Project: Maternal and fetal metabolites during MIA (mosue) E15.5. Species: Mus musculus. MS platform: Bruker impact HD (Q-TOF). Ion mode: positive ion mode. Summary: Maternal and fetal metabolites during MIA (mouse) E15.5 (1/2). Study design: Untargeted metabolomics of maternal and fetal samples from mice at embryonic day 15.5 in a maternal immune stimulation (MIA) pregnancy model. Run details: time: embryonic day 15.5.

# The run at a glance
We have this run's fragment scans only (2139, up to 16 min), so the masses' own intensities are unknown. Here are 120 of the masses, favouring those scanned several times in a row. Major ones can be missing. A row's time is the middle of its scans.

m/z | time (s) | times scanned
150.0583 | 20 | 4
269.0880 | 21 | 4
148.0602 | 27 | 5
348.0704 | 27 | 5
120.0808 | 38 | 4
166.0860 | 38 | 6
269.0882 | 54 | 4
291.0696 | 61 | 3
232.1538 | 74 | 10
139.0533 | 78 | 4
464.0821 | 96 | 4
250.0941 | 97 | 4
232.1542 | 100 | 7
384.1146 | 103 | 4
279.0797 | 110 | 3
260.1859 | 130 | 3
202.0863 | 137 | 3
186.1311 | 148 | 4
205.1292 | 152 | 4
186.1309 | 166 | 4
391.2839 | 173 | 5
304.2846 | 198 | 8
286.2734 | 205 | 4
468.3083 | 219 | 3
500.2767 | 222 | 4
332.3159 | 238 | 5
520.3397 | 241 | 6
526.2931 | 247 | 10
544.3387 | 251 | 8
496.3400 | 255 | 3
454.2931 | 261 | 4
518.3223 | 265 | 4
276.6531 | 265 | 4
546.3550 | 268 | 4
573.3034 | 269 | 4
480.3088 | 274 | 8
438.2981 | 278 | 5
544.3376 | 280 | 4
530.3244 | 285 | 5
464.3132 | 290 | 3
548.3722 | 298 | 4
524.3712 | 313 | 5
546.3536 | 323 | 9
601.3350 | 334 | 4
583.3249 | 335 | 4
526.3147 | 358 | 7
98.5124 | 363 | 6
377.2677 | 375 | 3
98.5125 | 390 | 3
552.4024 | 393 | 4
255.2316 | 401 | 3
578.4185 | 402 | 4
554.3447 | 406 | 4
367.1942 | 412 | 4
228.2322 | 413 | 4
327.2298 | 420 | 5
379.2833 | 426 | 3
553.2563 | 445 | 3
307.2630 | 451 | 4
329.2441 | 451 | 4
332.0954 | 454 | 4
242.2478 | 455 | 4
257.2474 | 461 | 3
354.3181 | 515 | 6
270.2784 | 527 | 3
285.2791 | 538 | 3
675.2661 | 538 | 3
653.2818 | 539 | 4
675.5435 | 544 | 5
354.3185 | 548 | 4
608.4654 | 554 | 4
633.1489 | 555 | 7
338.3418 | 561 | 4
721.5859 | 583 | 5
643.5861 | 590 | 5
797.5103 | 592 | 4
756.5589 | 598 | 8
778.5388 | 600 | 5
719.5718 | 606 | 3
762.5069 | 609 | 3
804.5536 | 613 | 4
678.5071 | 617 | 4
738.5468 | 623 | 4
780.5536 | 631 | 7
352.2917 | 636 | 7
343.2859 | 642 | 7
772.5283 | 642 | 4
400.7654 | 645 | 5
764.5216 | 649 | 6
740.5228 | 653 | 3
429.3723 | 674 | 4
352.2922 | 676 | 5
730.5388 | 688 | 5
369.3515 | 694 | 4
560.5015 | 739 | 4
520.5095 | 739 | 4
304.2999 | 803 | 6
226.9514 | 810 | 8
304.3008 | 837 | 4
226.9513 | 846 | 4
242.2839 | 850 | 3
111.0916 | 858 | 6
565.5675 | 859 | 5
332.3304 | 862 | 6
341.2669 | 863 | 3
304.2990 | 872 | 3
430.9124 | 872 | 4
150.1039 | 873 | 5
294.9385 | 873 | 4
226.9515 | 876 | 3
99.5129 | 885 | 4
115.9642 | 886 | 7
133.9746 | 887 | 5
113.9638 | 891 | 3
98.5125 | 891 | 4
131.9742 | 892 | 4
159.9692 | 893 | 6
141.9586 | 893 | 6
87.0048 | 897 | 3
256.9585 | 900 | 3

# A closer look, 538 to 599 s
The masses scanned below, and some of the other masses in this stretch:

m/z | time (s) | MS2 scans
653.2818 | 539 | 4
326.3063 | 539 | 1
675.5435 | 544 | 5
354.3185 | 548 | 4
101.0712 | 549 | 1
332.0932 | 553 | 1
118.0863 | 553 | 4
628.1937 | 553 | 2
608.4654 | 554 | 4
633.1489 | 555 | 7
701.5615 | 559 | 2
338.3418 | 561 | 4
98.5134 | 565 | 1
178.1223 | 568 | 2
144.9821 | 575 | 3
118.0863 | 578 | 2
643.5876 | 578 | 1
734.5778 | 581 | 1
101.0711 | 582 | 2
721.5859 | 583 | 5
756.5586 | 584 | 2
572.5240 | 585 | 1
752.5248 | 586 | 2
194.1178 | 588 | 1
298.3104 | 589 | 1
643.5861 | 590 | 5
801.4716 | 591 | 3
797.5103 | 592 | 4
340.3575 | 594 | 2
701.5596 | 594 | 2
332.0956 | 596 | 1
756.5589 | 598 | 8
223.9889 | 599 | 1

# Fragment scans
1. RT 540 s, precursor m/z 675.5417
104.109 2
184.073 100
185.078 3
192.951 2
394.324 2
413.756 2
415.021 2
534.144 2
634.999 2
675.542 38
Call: Lipid: SM 32:1;O2 (C37H75N2O6P, [M+H]+).

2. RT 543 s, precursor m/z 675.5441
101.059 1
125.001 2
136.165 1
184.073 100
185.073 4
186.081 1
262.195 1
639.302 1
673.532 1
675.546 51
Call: SM 32:1;O2, C37H75N2O6P, [M+H]+; sphingomyelin by its class-specific fragments. Only the total of carbons and double bonds is known.

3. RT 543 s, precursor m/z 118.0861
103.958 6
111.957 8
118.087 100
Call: Tentative composition C5H12NO2+. This scan alone may not settle the call.

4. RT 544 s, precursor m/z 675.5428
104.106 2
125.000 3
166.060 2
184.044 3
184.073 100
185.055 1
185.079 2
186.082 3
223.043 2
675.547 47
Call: Fragments are those of a sphingomyelin. Mass fits SM 32:1;O2, C37H75N2O6P, as [M+H]+.

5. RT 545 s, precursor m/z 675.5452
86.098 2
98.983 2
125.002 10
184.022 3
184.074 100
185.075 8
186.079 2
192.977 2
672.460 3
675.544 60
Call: Fragments are those of a sphingomyelin. Mass fits SM 32:1;O2, C37H75N2O6P, as [M+H]+.

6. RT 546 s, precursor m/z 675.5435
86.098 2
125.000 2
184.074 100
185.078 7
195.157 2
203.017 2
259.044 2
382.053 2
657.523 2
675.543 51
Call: SM 32:1;O2, C37H75N2O6P, [M+H]+; sphingomyelin by its class-specific fragments.

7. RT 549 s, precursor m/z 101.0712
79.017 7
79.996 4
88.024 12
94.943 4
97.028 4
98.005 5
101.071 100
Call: Ion formula C4H9N2O+; adduct and structure open. This scan alone may not settle the call.

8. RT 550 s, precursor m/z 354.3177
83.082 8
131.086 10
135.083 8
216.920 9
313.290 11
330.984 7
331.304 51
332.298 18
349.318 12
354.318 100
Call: Low-mass fragments fit 131.086 C10H11+.

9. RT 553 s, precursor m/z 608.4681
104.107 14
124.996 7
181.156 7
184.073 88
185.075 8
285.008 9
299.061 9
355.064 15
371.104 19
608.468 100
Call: Low-mass fragments fit 104.107 C5H14NO+. Possible markers: 104.107 (choline). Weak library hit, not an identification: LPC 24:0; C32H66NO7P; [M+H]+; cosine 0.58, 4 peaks.

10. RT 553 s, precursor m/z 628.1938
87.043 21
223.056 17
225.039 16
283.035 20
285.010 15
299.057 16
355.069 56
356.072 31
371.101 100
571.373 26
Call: Likely siloxane background ion. This scan alone may not settle the call. (p = 0.93)

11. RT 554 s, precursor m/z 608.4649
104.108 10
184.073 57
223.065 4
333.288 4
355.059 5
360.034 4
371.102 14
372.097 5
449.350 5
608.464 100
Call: Ion C32H67NO7P+, likely [M+H]+ of C32H66NO7P; structure open. (p = 0.85) Likely class: Glycerophospholipids.

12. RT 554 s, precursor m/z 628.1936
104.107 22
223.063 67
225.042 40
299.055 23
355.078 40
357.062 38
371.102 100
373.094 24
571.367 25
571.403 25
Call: Likely siloxane background ion. This scan alone may not settle the call. (p = 0.93)

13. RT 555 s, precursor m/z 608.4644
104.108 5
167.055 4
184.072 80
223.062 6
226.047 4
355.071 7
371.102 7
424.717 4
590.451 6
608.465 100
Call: Assigned product ions: 590.451 C32H65NO6P+, 184.072 C5H15NO4P+. Tentatively the lipid LPC 24:0 (C32H66NO7P, [M+H]+). (p = 0.52)

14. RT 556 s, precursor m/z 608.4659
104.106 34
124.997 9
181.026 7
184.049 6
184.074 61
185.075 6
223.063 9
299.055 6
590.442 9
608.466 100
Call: Fragment formulas: 184.074 C5H15NO4P+, 181.026 C5H10O5P+, 104.106 C5H14NO+. [M+H]+ of LPC 24:0, C32H66NO7P (rule-based lipid annotation).

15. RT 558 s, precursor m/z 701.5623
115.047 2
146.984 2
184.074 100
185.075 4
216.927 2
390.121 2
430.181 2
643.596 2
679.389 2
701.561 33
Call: Ion C39H78N2O6P+, likely [M+H]+ of C39H77N2O6P; structure open. (p = 0.86) Likely class: Sphingolipids. This scan alone may not settle the call.

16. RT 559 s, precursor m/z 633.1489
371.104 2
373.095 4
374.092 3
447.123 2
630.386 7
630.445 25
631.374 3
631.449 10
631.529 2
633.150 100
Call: Not annotated.

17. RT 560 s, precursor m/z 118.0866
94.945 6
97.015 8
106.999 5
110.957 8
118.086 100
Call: Tentative composition C5H12NO2+.

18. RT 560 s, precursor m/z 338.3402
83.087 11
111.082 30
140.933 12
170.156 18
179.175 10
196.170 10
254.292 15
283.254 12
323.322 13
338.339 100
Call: Tentative composition C22H44NO+.

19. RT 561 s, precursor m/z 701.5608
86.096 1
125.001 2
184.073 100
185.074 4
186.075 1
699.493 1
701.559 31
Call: Level 3: SM 34:2;O2 | C39H77N2O6P | [M+H]+.

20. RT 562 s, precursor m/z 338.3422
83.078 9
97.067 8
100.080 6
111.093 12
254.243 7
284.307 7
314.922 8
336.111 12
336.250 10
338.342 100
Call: Ion formula C22H44NO+; adduct and structure open. This scan alone may not settle the call.

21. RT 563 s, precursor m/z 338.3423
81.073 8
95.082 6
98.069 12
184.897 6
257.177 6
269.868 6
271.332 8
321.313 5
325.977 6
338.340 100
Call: Tentative composition C22H44NO+. This scan alone may not settle the call.

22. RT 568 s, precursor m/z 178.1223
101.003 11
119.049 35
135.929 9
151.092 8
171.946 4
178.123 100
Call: Ion formula C11H16NO+; adduct and structure open. (p = 0.97)

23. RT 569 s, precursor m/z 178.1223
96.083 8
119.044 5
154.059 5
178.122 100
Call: Tentative composition C11H16NO+.

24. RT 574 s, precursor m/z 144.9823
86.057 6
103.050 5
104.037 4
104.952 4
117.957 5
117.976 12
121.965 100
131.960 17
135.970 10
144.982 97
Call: Likely inorganic or metal-containing ion. (p = 0.80)

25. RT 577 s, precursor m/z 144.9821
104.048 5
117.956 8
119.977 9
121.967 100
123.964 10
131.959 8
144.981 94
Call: Likely inorganic or metal-containing ion. (p = 0.80)

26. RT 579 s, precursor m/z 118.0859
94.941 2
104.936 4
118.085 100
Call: Tentative composition C5H12NO2+.

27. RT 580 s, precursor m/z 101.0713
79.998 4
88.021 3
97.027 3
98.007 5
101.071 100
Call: Ion formula C4H9N2O+; adduct and structure open. This scan alone may not settle the call.

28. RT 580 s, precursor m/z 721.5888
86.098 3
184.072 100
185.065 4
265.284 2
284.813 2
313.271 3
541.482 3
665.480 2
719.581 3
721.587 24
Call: Ion C39H82N2O7P+, likely [M+H]+ of C39H81N2O7P; structure open. This scan alone may not settle the call. (p = 0.79)

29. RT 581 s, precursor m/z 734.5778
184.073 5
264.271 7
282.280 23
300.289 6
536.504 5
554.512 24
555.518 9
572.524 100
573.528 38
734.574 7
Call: Fragment formulas: 572.524 C34H70NO5+, 554.512 C34H68NO4+, 300.289 C18H38NO2+. Ion C40H80NO10+, likely [M+H]+ of C40H79NO10; structure open. (p = 0.97) Likely class: Sphingolipids.

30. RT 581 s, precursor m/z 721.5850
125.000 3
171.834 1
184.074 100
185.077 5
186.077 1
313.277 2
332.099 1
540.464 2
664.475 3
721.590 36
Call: Ion C39H82N2O7P+, likely [M+H]+ of C39H81N2O7P; structure open. (p = 0.84)

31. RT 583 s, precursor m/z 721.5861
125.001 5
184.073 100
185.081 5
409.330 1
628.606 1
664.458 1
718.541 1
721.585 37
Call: Assigned product ions: 185.081 C9H13O4+, 184.073 C5H15NO4P+. Ion C39H82N2O7P+, likely [M+H]+ of C39H81N2O7P; structure open. (p = 0.85)

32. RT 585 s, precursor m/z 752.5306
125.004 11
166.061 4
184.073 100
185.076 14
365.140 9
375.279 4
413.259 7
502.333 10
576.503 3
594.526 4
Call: Tentative composition C41H80KNO6P+. This ion alone may not settle the call. (p = 0.51)

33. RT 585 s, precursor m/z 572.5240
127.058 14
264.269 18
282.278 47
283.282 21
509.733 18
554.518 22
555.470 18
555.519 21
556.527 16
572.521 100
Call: Fragments: 282.278 C18H36NO+, 264.269 C18H34N+. Ion formula C34H70NO5+; adduct and structure open.

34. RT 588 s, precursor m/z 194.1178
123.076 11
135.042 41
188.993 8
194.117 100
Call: Ion formula C11H16NO2+; adduct and structure open. This scan alone may not settle the call.

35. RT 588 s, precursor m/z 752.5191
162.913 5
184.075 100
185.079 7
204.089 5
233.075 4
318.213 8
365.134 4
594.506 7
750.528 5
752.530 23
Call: Ion C42H75NO8P+, likely [M+H]+ of C42H74NO8P; structure open. (p = 0.83) Likely class: Glycerophospholipids.

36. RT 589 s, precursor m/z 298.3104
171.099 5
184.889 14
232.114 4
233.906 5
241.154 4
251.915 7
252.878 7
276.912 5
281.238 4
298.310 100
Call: Tentative composition C19H40NO+.

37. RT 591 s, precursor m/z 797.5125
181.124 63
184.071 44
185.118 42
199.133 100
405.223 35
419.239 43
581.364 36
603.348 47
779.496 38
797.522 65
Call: Unassigned.

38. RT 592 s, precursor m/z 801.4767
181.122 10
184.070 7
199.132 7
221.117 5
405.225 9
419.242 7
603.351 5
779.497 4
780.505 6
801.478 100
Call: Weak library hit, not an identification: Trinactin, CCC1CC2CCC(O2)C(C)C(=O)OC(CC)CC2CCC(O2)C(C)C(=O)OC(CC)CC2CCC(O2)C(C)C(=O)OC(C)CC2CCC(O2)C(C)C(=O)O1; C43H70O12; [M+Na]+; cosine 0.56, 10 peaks.

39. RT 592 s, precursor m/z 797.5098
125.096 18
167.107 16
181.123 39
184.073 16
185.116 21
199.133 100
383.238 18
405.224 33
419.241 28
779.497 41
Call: Losses from the precursor: H2O to 779.497. Peaks explained: 419.241 C24H35O6+, 405.224 C23H33O6+, 199.133 C11H19O3+, 181.123 C11H17O2+. Tentative composition C43H73O13+. (p = 0.61).
Chance of each structure for C43H72O13 [M+H]+:
  CCC(O)CC1CCC(C(C)C(=O)OC(CC)CC2CCC(C(C)C(=O)OC(C)CC3CCC(C(C)C(=O)OC(CC)CC4CCC(C(C)C(=O)O)O4)O3)O2)O1, p=0.18
  none of these, p=0.82

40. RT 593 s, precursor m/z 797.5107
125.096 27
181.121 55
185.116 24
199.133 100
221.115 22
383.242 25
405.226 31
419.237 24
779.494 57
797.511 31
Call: Losses from the precursor: H2O to 779.494. Assigned product ions: 779.494 C43H71O12+, 405.226 C23H33O6+, 383.242 C21H35O6+, 199.133 C11H19O3+, 181.121 C11H17O2+, 125.096 C8H13O+. Tentative composition C43H73O13+. (p = 0.61).
Chance of each structure for C43H72O13 [M+H]+:
  CCC(O)CC1CCC(C(C)C(=O)OC(CC)CC2CCC(C(C)C(=O)OC(C)CC3CCC(C(C)C(=O)OC(CC)CC4CCC(C(C)C(=O)O)O4)O3)O2)O1, p=0.18
  none of these, p=0.82

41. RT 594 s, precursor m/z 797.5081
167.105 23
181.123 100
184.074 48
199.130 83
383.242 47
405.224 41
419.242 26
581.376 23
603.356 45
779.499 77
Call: Losses from the precursor: H2O to 779.499.

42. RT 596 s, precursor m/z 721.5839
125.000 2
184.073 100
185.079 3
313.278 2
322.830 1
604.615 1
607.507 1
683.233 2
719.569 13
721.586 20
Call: Ion C39H82N2O7P+, likely [M+H]+ of C39H81N2O7P; structure open. (p = 0.84)

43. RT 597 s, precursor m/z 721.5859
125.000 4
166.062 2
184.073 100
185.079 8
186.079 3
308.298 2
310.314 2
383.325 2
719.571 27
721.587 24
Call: Peaks explained: 184.073 C5H15NO4P+, 125.000 C2H6O4P+. Ion C39H82N2O7P+, likely [M+H]+ of C39H81N2O7P; structure open. (p = 0.81)

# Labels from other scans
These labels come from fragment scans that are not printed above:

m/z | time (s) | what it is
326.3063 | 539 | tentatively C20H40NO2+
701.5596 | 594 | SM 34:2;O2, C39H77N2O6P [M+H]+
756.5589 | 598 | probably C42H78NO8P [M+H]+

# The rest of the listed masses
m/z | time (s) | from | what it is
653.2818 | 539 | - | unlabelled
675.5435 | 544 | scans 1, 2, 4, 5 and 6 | SM 32:1;O2, C37H75N2O6P [M+H]+
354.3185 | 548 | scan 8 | unlabelled
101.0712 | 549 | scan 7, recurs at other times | probably C4H9N2O+ (perhaps background, or a peak's tail)
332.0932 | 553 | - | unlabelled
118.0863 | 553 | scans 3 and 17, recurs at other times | tentatively C5H12NO2+ (perhaps background, or a peak's tail)
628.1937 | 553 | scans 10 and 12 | probably a siloxane background ion
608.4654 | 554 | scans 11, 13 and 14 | LPC 24:0, C32H66NO7P [M+H]+
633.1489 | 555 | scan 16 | unlabelled
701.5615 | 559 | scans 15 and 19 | SM 34:2;O2, C39H77N2O6P [M+H]+
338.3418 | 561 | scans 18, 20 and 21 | tentatively C22H44NO+
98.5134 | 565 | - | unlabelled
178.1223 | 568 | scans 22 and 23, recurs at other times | C11H16NO+ (perhaps background, or a peak's tail)
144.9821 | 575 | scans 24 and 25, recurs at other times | probably an inorganic or metal-containing ion (perhaps background, or a peak's tail)
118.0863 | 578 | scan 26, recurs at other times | tentatively C5H12NO2+ (perhaps background, or a peak's tail)
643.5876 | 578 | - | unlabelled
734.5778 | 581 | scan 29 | probably C40H79NO10 [M+H]+
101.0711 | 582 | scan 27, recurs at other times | probably C4H9N2O+ (perhaps background, or a peak's tail)
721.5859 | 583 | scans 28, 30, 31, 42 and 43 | probably C39H81N2O7P [M+H]+
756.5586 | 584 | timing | probably [M+Na]+ of the molecule that gives 734.5778 (C40H79NO10)
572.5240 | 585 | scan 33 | probably C34H70NO5+
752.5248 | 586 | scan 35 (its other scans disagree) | probably C42H74NO8P [M+H]+
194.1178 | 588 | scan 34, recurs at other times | probably C11H16NO2+ (perhaps background, or a peak's tail)
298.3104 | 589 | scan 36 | tentatively C19H40NO+
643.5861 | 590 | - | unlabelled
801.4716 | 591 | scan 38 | unlabelled
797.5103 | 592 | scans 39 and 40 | tentatively C43H73O13+
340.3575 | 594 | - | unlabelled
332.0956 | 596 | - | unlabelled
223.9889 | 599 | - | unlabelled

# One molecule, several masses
- At 581 s, 2 masses probably come from one molecule, C40H79NO10: 734.5778 [M+H]+ and 756.5586 [M+Na]+.